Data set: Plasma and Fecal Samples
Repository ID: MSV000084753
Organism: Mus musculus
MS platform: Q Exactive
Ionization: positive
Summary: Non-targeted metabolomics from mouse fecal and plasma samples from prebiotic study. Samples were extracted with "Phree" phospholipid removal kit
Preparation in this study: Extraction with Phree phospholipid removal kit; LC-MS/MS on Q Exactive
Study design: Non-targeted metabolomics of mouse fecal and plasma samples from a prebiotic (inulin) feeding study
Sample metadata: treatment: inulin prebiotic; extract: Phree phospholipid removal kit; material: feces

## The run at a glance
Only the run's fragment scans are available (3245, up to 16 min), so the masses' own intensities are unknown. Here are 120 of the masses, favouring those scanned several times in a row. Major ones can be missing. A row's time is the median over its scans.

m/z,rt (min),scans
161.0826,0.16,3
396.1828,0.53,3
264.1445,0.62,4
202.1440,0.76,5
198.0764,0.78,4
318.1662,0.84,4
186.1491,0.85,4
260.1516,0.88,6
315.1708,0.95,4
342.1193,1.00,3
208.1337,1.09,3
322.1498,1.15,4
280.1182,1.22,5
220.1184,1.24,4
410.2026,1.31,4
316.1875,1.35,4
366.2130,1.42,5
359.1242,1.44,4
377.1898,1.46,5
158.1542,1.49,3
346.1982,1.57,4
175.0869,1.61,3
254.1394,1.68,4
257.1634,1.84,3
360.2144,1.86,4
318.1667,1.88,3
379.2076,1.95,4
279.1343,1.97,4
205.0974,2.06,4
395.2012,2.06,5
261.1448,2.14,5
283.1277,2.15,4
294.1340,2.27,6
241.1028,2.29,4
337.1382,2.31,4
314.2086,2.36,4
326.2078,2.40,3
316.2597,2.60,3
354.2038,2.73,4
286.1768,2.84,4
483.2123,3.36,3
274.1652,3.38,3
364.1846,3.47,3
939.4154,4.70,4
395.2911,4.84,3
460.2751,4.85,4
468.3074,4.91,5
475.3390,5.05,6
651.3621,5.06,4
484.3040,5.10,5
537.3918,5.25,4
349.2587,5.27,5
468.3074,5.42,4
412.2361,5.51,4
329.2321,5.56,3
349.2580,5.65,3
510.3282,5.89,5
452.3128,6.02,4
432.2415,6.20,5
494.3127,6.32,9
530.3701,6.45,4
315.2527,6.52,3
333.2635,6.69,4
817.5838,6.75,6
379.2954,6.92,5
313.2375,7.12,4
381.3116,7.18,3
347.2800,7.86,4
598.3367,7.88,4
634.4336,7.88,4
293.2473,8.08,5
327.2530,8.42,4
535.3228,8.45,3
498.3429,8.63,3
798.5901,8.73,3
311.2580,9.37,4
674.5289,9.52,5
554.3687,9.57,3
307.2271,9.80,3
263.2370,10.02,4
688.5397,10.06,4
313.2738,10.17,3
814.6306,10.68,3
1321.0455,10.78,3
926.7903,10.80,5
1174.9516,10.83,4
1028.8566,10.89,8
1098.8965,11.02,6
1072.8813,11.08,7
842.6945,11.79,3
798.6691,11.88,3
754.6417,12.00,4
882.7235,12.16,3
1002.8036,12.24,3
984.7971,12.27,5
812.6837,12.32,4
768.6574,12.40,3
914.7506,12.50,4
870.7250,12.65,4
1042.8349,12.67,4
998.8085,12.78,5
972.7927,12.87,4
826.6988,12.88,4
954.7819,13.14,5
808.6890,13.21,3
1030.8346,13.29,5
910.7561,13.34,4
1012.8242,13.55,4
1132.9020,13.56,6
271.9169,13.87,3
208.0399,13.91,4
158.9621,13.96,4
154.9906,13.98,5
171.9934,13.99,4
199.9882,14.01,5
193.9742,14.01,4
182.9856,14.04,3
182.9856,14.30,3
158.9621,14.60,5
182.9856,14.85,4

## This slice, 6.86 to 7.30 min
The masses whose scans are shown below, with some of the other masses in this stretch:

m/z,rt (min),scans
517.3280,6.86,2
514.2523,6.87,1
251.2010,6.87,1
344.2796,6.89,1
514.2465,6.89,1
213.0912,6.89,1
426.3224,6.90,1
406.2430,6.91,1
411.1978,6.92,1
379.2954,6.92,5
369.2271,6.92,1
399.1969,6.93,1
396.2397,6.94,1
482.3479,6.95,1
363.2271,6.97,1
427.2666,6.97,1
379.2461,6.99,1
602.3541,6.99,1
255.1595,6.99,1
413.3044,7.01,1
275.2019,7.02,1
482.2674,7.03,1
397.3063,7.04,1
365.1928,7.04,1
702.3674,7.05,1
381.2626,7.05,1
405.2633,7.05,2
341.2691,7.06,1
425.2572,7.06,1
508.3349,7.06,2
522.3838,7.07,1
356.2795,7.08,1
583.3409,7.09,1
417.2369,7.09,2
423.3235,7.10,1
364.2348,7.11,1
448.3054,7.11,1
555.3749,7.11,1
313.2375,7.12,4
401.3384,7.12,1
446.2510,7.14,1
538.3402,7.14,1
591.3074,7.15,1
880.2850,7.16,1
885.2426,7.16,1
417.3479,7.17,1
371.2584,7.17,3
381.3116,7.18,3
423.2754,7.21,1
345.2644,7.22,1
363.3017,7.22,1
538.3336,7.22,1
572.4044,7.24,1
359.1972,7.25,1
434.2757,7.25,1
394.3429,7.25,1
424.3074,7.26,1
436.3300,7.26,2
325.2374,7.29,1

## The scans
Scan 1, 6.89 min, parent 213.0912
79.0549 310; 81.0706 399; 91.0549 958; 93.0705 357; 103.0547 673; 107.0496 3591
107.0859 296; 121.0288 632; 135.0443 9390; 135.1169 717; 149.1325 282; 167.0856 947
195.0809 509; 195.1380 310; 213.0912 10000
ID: Ion formula C14H13O2+; adduct and structure open.
Peaks:
- 81.0706 C6H9+ loss of C8H4O2
- 91.0549 C7H7+ loss of C7H6O2
- 103.0547 C8H7+ loss of C6H6O2
- 107.0496 C7H7O+ loss of C7H6O
- 121.0288 C7H5O2+ loss of C7H8
- 135.0443 C8H7O2+ loss of C6H6
- 167.0856 C13H11+ loss of CH2O2
- 195.0809 C14H11O+ loss of H2O
- 213.0912 C14H13O2+ (precursor)

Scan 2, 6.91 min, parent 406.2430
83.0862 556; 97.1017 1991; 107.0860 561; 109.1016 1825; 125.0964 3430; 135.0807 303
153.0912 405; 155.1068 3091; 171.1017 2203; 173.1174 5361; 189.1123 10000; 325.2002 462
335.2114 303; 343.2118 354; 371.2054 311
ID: C19H36NO8+; most likely C19H32O8 as [M+NH4]+. No structure assigned. Class: Fatty Acyls.
Structure candidates for C19H32O8 [M+NH4]+, most likely first:
- 20% 9-(8-carboxyoctanoyloxymethoxy)-9-oxononanoic acid, O=C(O)CCCCCCCC(=O)OCOC(=O)CCCCCCCC(=O)O
- 3% O=C(O)CCCCCCCC(=O)OC(CCCCCCCC(=O)O)C(=O)O (in silico)
- 77% not listed
Peaks:
- 83.0862 C6H11+
- 97.1017 C7H13+
- 107.0860 C8H11+
- 109.1016 C8H13+
- 125.0964 C8H13O+
- 153.0912 C9H13O2+
- 155.1068 C9H15O2+
- 171.1017 C9H15O3+
- 173.1174 C9H17O3+
- 189.1123 C9H17O4+
- 325.2002 C18H29O5+

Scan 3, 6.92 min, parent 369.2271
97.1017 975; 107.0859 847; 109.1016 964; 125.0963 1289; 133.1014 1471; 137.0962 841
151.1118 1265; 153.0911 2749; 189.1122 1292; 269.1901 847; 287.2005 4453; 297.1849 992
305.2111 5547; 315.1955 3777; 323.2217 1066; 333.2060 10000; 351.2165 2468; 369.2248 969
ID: Ion formula C20H33O6+; adduct and structure open.
Peaks:
- 97.1017 C7H13+
- 107.0859 C8H11+
- 109.1016 C8H13+
- 125.0963 C8H13O+
- 133.1014 C10H13+
- 137.0962 C9H13O+
- 151.1118 C10H15O+
- 153.0911 C9H13O2+
- 189.1122 C9H17O4+ loss of C11H16O2
- 269.1901 C19H25O+
- 287.2005 C19H27O2+
- 297.1849 C20H25O2+
- 305.2111 C19H29O3+ loss of CH2O2 + H2O
- 315.1955 C20H27O3+ loss of 3 H2O
- 323.2217 C19H31O4+ loss of CH2O2
- 333.2060 C20H29O4+ loss of 2 H2O
- 351.2165 C20H31O5+ loss of H2O
- 369.2248 C20H33O6+ (precursor)

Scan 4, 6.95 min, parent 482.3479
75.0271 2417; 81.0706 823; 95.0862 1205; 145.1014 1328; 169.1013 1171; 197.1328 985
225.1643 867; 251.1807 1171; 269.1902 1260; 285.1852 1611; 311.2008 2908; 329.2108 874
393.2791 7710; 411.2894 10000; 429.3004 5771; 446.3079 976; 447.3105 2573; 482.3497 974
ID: C27H48NO6+; most likely C27H44O6 as [M+NH4]+. No structure assigned. Class: Steroids and steroid derivatives.
Peaks:
- 81.0706 C6H9+
- 95.0862 C7H11+
- 145.1014 C11H13+
- 169.1013 C13H13+
- 197.1328 C15H17+
- 225.1643 C17H21+
- 251.1807 C19H23+
- 393.2791 C27H37O2+
- 411.2894 C27H39O3+
- 429.3004 C27H41O4+ loss of 2 H2O + NH3
- 447.3105 C27H43O5+ loss of H2O + NH3
- 482.3497 C27H48NO6+ (precursor)

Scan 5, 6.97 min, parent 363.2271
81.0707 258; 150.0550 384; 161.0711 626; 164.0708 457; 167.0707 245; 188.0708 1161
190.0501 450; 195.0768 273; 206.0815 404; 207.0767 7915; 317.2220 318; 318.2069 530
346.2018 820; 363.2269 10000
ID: Formula only (level 4): C20H30N2O4, [M+H]+.
Peaks:
- 150.0550 C8H8NO2+
- 161.0711 C9H9N2O+
- 164.0708 C9H10NO2+ loss of C11H21NO2
- 188.0708 C11H10NO2+ loss of C9H21NO2
- 190.0501 C10H8NO3+ loss of C10H23NO
- 206.0815 C11H12NO3+ loss of C9H19NO
- 207.0767 C10H11N2O3+ loss of C10H20O
- 317.2220 C19H29N2O2+ loss of CH2O2
- 318.2069 C19H28NO3+ loss of CH3NO
- 346.2018 C20H28NO4+ loss of NH3
- 363.2269 C20H31N2O4+ (precursor)

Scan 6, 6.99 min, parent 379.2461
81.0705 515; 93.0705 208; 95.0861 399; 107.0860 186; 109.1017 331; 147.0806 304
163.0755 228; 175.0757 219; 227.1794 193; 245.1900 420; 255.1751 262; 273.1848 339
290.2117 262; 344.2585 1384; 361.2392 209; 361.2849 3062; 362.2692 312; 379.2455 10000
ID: Best ion formula, uncertain: C20H36NaO5+. Another ion of the same compound would help confirm this.

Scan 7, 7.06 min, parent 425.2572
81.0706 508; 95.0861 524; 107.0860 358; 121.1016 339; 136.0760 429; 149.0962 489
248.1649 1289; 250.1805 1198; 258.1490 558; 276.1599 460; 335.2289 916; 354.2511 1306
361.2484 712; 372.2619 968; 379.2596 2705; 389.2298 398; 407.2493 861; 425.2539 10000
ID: By mass alone: 136.0760 C8H10NO+, 121.1016 C9H13+, 107.0860 C8H11+, 95.0861 C7H11+, 81.0706 C6H9+. Often a marker: 136.0760 (tyrosine immonium); isomers are possible. Ranked ion formulas (unconfirmed): C22H38N2O4P+, score 0.09.

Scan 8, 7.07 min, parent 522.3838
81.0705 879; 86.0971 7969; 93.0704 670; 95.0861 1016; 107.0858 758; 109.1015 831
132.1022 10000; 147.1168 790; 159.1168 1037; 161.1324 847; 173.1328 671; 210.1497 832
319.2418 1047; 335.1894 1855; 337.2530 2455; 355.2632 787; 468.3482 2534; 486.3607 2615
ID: By mass alone: 173.1328 C13H17+, 161.1324 C12H17+, 159.1168 C12H15+, 147.1168 C11H15+, 132.1022 C6H14NO2+, 109.1015 C8H13+, 107.0858 C8H11+, 95.0861 C7H11+, 93.0704 C7H9+, 86.0971 C5H12N+, 81.0705 C6H9+. Often a marker: 86.0971 (leucine or isoleucine immonium); isomers are possible.

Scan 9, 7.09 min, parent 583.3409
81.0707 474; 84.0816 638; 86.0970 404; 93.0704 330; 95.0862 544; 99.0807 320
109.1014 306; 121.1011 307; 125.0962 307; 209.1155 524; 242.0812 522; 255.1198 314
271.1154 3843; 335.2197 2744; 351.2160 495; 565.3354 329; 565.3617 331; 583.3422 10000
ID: By mass alone: 121.1011 C9H13+, 109.1014 C8H13+, 99.0807 C6H11O+, 95.0862 C7H11+, 93.0704 C7H9+, 86.0970 C5H12N+, 84.0816 C5H10N+, 81.0707 C6H9+. Often a marker: 84.0816 (lysine or pipecolate immonium); isomers are possible. Ranked ion formulas (unconfirmed): C30H51N2O7S+, score 0.14.

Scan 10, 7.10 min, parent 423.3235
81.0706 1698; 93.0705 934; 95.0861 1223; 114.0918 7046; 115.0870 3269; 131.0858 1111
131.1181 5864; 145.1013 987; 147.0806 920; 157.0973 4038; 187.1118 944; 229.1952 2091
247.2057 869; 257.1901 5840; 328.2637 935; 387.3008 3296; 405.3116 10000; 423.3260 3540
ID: C24H43N2O4+; most likely C24H42N2O4 as [M+H]+. No structure assigned.
Peaks:
- 81.0706 C6H9+
- 93.0705 C7H9+
- 95.0861 C7H11+
- 114.0918 C6H12NO+
- 115.0870 C5H11N2O+
- 131.0858 C10H11+
- 131.1181 C6H15N2O+
- 145.1013 C11H13+
- 147.0806 C10H11O+
- 157.0973 C7H13N2O2+
- 187.1118 C13H15O+
- 229.1952 C17H25+ loss of C7H18N2O4
- 247.2057 C17H27O+ loss of C7H16N2O3
- 328.2637 C22H34NO+
- 387.3008 C24H39N2O2+ loss of 2 H2O
- 405.3116 C24H41N2O3+ loss of H2O
- 423.3260 C24H43N2O4+ (precursor)

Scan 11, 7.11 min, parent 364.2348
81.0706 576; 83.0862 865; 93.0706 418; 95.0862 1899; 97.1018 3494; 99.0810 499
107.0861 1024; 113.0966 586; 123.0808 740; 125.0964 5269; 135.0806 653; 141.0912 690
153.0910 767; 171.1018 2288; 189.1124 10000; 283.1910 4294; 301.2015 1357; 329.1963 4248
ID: C17H34NO7+; most likely C17H30O7 as [M+NH4]+. No structure assigned.
Peaks:
- 81.0706 C6H9+
- 83.0862 C6H11+
- 93.0706 C7H9+
- 95.0862 C7H11+
- 97.1018 C7H13+
- 99.0810 C6H11O+
- 107.0861 C8H11+
- 113.0966 C7H13O+
- 123.0808 C8H11O+
- 125.0964 C8H13O+
- 135.0806 C9H11O+
- 141.0912 C8H13O2+
- 153.0910 C9H13O2+
- 171.1018 C9H15O3+ loss of C8H19NO4
- 189.1124 C9H17O4+ loss of C8H17NO3
- 283.1910 C16H27O4+
- 301.2015 C16H29O5+ loss of CH5NO2
- 329.1963 C17H29O6+ loss of H2O + NH3

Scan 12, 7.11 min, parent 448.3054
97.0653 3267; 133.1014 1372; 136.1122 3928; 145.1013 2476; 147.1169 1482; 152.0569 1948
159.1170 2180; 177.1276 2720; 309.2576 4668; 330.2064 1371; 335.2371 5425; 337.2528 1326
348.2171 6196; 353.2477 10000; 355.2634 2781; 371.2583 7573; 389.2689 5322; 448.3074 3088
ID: Ion formula C26H42NO5+; adduct and structure open. Class: Steroids and steroid derivatives.
Peaks:
- 97.0653 C6H9O+
- 133.1014 C10H13+
- 136.1122 C9H14N+
- 145.1013 C11H13+
- 147.1169 C11H15+
- 159.1170 C12H15+
- 177.1276 C12H17O+
- 309.2576 C23H33+ loss of C3H9NO5
- 330.2064 C20H28NO3+ loss of C6H14O2
- 335.2371 C24H31O+
- 337.2528 C24H33O+
- 348.2171 C20H30NO4+ loss of C6H12O
- 353.2477 C24H33O2+
- 355.2634 C24H35O2+ loss of C2H7NO3
- 371.2583 C24H35O3+ loss of C2H7NO2
- 389.2689 C24H37O4+ loss of C2H5NO
- 448.3074 C26H42NO5+ (precursor)

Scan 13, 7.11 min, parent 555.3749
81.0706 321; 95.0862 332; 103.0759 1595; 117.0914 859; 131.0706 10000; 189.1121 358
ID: Best ion formula, uncertain: C27H55O11+.
Peaks:
- 103.0759 C5H11O2+
- 117.0914 C6H13O2+
- 131.0706 C6H11O3+

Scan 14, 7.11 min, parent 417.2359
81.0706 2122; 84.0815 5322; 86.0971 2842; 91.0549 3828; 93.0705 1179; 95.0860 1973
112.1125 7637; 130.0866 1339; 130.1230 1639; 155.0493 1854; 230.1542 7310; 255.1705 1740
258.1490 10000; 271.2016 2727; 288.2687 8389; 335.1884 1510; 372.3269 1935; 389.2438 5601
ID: By mass alone: 130.1230 C7H16NO+, 130.0866 C6H12NO2+, 112.1125 C7H14N+, 95.0860 C7H11+, 93.0705 C7H9+, 91.0549 C7H7+, 86.0971 C5H12N+, 84.0815 C5H10N+, 81.0706 C6H9+. Often a marker: 91.0549 (benzyl or tropylium), 86.0971 (leucine or isoleucine immonium), 84.0815 (lysine or pipecolate immonium); isomers are possible.

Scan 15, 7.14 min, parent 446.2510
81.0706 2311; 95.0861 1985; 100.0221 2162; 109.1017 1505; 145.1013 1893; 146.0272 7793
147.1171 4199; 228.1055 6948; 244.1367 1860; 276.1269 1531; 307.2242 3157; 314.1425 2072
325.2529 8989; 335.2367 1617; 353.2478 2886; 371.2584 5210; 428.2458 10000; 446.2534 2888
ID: Best ion formula, uncertain: C23H37NNaO6+.

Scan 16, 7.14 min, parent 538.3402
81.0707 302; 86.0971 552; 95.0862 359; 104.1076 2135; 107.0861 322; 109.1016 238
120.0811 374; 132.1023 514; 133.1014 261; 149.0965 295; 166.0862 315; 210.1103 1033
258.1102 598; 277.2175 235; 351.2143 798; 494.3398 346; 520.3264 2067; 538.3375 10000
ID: Best ion formula, uncertain: C29H48NO8+. The call may need more than this one scan.
Peaks:
- 81.0707 C6H9+
- 86.0971 C5H12N+
- 95.0862 C7H11+
- 104.1076 C5H14NO+
- 107.0861 C8H11+
- 109.1016 C8H13+
- 120.0811 C8H10N+
- 132.1023 C6H14NO2+
- 133.1014 C10H13+
- 149.0965 C10H13O+
- 166.0862 C9H12NO2+
- 258.1102 C12H18O6+•
- 277.2175 C18H29O2+
- 520.3264 C29H46NO7+ loss of H2O
- 538.3375 C29H48NO8+ (precursor)

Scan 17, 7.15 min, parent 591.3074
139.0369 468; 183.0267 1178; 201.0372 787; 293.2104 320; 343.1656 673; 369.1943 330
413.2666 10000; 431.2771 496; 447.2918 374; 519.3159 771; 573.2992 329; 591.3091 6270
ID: Ranked ion formulas (unconfirmed): C31H47N2O7S+, score 0.11.

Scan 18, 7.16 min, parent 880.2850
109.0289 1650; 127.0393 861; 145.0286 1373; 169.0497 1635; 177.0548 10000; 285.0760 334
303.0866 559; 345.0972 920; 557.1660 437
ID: Tentatively COc1cc(C=CC(=O)OCC2OC(COC(C)=O)(OC3OC(COC(C)=O)C(O)C(OC(C)=O)C3OC(C)=O)C(OC(=O)C=Cc3ccc(O)c(OC)c3)C2O)ccc1O or a related isomer (C40H46O21, [M+NH4]+). Class: Carboxylic acids and derivatives.
Peaks:
- 109.0289 C6H5O2+
- 127.0393 C6H7O3+
- 145.0286 C9H5O2+
- 169.0497 C8H9O4+
- 177.0548 C10H9O3+
- 303.0866 C16H15O6+
- 345.0972 C18H17O7+
- 557.1660 C28H29O12+

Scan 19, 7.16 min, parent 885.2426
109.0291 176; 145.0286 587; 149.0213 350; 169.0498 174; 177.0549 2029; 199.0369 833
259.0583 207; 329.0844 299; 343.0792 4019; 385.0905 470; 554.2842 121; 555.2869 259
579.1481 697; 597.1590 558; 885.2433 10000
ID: Appears at about the same time as scan 18, and together they fit one molecule, C40H46O21, as [M+NH4]+ there and [M+Na]+ here. Tentatively COc1cc(C=CC(=O)OCC2OC(COC(C)=O)(OC3OC(COC(C)=O)C(O)C(OC(C)=O)C3OC(C)=O)C(OC(=O)C=Cc3ccc(O)c(OC)c3)C2O)ccc1O or a related isomer (C40H46O21, [M+Na]+).
Peaks:
- 109.0291 C6H5O2+
- 145.0286 C9H5O2+
- 149.0213 C6H6NaO3+
- 169.0498 C8H9O4+
- 177.0549 C10H9O3+
- 199.0369 C10H8NaO3+
- 259.0583 C12H12NaO5+
- 329.0844 C12H18NaO9+
- 343.0792 C16H16NaO7+
- 385.0905 C18H18NaO8+
- 885.2433 C40H46NaO21+ (precursor)

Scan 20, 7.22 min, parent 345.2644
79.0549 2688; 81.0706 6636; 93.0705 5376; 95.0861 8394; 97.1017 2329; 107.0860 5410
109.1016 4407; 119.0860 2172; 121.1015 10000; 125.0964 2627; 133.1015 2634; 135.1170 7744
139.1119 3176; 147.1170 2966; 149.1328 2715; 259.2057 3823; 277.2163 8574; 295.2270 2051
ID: Tentatively the lipid FA 18:1;O3 methyl ester (C19H36O5, [M+H]+).
Peaks:
- 79.0549 C6H7+
- 81.0706 C6H9+
- 93.0705 C7H9+
- 95.0861 C7H11+
- 97.1017 C7H13+
- 107.0860 C8H11+
- 109.1016 C8H13+
- 119.0860 C9H11+
- 121.1015 C9H13+
- 125.0964 C8H13O+
- 133.1015 C10H13+
- 135.1170 C10H15+
- 139.1119 C9H15O+
- 147.1170 C11H15+
- 149.1328 C11H17+
- 259.2057 C18H27O+
- 277.2163 C18H29O2+
- 295.2270 C18H31O3+

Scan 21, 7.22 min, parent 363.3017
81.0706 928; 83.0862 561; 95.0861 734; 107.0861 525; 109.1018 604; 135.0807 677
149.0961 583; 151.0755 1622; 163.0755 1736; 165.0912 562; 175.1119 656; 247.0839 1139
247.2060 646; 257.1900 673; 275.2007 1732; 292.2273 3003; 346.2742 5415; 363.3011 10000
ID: Ion formula C22H39N2O2+; adduct and structure open.
Peaks:
- 81.0706 C6H9+
- 83.0862 C6H11+
- 95.0861 C7H11+
- 107.0861 C8H11+
- 109.1018 C8H13+
- 135.0807 C9H11O+
- 149.0961 C10H13O+
- 151.0755 C9H11O2+
- 163.0755 C10H11O2+
- 165.0912 C10H13O2+ loss of C12H26N2
- 175.1119 C12H15O+ loss of C10H24N2O
- 247.2060 C17H27O+ loss of C5H12N2O
- 275.2007 C18H27O2+ loss of C4H12N2
- 292.2273 C18H30NO2+ loss of C4H9N
- 346.2742 C22H36NO2+ loss of NH3
- 363.3011 C22H39N2O2+ (precursor)

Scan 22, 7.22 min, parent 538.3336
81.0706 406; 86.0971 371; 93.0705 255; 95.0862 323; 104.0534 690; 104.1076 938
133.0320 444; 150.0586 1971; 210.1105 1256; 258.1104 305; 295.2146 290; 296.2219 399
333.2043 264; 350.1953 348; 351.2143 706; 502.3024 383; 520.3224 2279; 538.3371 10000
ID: Mass differences fit H2O to 520.3224. Ranked ion formulas (unconfirmed): C26H53NO6PS+, score 0.64. If right, neutral C26H52NO6PS, [M+H]+. Under C26H53NO6PS+: fragment formulas: 520.3224 C26H51NO5PS+, 351.2143 C17H36O3PS+, 296.2219 C17H30NO3+, 258.1104 C8H21NO6P+, 150.0586 C5H12NO2S+, 133.0320 C5H9O2S+, 104.1076 C5H14NO+, 104.0534 C4H10NS+, 95.0862 C7H11+, 93.0705 C7H9+, 86.0971 C5H12N+, 81.0706 C6H9+.

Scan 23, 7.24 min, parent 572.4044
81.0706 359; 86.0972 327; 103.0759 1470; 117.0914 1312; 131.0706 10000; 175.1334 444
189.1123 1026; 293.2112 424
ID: By mass alone: 131.0706 C6H11O3+, 117.0914 C6H13O2+, 103.0759 C5H11O2+.

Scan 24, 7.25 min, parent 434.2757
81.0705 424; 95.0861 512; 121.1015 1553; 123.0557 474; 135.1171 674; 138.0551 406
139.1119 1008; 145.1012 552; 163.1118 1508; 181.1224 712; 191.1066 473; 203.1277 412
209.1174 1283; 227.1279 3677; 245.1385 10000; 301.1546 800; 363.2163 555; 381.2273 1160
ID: C21H40NO8+; most likely C21H36O8 as [M+NH4]+. No structure assigned.
Peaks:
- 81.0705 C6H9+
- 95.0861 C7H11+
- 121.1015 C9H13+
- 135.1171 C10H15+
- 139.1119 C9H15O+
- 145.1012 C11H13+
- 163.1118 C11H15O+
- 181.1224 C11H17O2+
- 191.1066 C12H15O2+
- 203.1277 C10H19O4+
- 209.1174 C12H17O3+
- 227.1279 C12H19O4+
- 245.1385 C12H21O5+ loss of C9H19NO3
- 363.2163 C21H31O5+
- 381.2273 C21H33O6+ loss of 2 H2O + NH3

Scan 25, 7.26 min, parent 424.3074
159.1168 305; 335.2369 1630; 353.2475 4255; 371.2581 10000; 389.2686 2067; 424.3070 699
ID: Likely 3-Dehydrocholic acid, CC(CCC(=O)O)C1CCC2C3C(O)CC4CC(=O)CCC4(C)C3CC(O)C12C or a close isomer (C24H38O5, [M+NH4]+). Class: Steroids and steroid derivatives.
Structure candidates for C24H38O5 [M+NH4]+, most likely first:
- 42% 3-Dehydrocholic acid, CC(CCC(=O)O)C1CCC2C3C(O)CC4CC(=O)CCC4(C)C3CC(O)C12C
- 6% 6alpha,7alpha-Dihydroxy-3-oxo-5beta-cholan-24-oic Acid, CC(CCC(=O)O)C1CCC2C3C(O)C(O)C4CC(=O)CCC4(C)C3CCC12C
- 5% 6beta,12alpha-Dihydroxy-3-oxo-5beta-cholan-24-oic Acid, CC(CCC(=O)O)C1CCC2C3CC(O)C4CC(=O)CCC4(C)C3CC(O)C12C
- 5% CC(CCC(=O)O)C1CCC2C3CCC4CC(O)CC(=O)C4(C)C3CC(O)C12C
- 42% not listed
Peaks:
- 335.2369 C24H31O+
- 353.2475 C24H33O2+
- 371.2581 C24H35O3+ loss of 2 H2O + NH3
- 389.2686 C24H37O4+ loss of H2O + NH3
- 424.3070 C24H42NO5+ (precursor)

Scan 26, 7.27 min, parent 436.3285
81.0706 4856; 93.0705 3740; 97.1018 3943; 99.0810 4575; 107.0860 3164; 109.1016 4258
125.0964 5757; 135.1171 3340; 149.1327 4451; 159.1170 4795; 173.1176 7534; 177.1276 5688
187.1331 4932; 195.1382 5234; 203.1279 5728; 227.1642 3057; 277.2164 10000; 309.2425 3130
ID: C22H46NO7+; most likely C22H42O7 as [M+NH4]+. No structure assigned.
Peaks:
- 81.0706 C6H9+
- 93.0705 C7H9+
- 97.1018 C7H13+
- 99.0810 C6H11O+
- 107.0860 C8H11+
- 109.1016 C8H13+
- 125.0964 C8H13O+
- 135.1171 C10H15+
- 149.1327 C11H17+
- 159.1170 C12H15+
- 173.1176 C9H17O3+
- 177.1276 C12H17O+
- 187.1331 C10H19O3+
- 195.1382 C12H19O2+
- 203.1279 C10H19O4+
- 227.1642 C13H23O3+
- 309.2425 C19H33O3+

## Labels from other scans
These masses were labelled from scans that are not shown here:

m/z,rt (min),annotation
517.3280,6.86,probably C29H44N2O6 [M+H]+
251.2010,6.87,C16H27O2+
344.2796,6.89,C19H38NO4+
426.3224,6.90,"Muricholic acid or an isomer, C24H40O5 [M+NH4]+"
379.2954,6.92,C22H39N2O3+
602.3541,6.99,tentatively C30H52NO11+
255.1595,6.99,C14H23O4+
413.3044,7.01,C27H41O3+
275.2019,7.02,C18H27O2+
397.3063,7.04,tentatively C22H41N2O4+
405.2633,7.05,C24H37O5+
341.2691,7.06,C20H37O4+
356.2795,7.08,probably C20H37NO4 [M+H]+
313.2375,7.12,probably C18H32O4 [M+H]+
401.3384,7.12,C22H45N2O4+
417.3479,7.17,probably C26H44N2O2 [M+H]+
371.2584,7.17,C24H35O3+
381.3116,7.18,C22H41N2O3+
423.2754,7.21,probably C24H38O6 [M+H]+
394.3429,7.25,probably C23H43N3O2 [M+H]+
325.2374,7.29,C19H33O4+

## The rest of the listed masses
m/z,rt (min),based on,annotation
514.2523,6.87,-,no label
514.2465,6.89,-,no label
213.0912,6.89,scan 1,C14H13O2+
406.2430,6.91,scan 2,probably C19H32O8 [M+NH4]+
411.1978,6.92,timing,probably [M+Na]+ of the molecule that gives 406.2430 (C19H32O8)
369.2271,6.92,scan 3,C20H33O6+
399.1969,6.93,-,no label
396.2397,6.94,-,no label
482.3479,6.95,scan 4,probably C27H44O6 [M+NH4]+
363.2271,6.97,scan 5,probably C20H30N2O4 [M+H]+
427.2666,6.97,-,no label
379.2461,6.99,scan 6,tentatively C20H36NaO5+
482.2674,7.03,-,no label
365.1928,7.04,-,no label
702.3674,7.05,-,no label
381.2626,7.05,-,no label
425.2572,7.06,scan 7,no label
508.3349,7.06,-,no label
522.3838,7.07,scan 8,no label
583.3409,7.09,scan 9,no label
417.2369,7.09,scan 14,no label
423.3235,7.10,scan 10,probably C24H42N2O4 [M+H]+
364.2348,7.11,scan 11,probably C17H30O7 [M+NH4]+
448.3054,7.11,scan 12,C26H42NO5+
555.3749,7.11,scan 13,tentatively C27H55O11+
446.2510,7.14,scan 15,tentatively C23H37NNaO6+
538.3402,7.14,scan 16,tentatively C29H48NO8+
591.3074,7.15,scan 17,no label
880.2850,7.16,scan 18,"tentatively COc1cc(C=CC(=O)OCC2OC(COC(C)=O)(OC3OC(COC(C)=O)C(O)C(OC(C)=O)C3OC(C)=O)C(OC(=O)C=Cc3ccc(O)c(OC)c3)C2O)ccc1O or an isomer, C40H46O21 [M+NH4]+"
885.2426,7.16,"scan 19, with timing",probably [M+Na]+ of the molecule that gives 880.2850 (C40H46O21)
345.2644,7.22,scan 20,"tentatively FA 18:1;O3 methyl ester, C19H36O5 [M+H]+"
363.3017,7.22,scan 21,C22H39N2O2+
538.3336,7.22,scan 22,no label
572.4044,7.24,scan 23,no label
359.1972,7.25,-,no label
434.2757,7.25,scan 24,probably C21H36O8 [M+NH4]+
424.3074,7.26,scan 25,"likely 3-Dehydrocholic acid or an isomer, C24H38O5 [M+NH4]+"
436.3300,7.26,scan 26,probably C22H42O7 [M+NH4]+

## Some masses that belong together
- At 6.91 min, 2 masses probably come from one molecule, C19H32O8: 406.2430 [M+NH4]+ and 411.1978 [M+Na]+.
- At 7.16 min, 2 masses probably come from one molecule, tentatively COc1cc(C=CC(=O)OCC2OC(COC(C)=O)(OC3OC(COC(C)=O)C(O)C(OC(C)=O)C3OC(C)=O)C(OC(=O)C=Cc3ccc(O)c(OC)c3)C2O)ccc1O or an isomer (C40H46O21): 880.2850 [M+NH4]+ and 885.2426 [M+Na]+.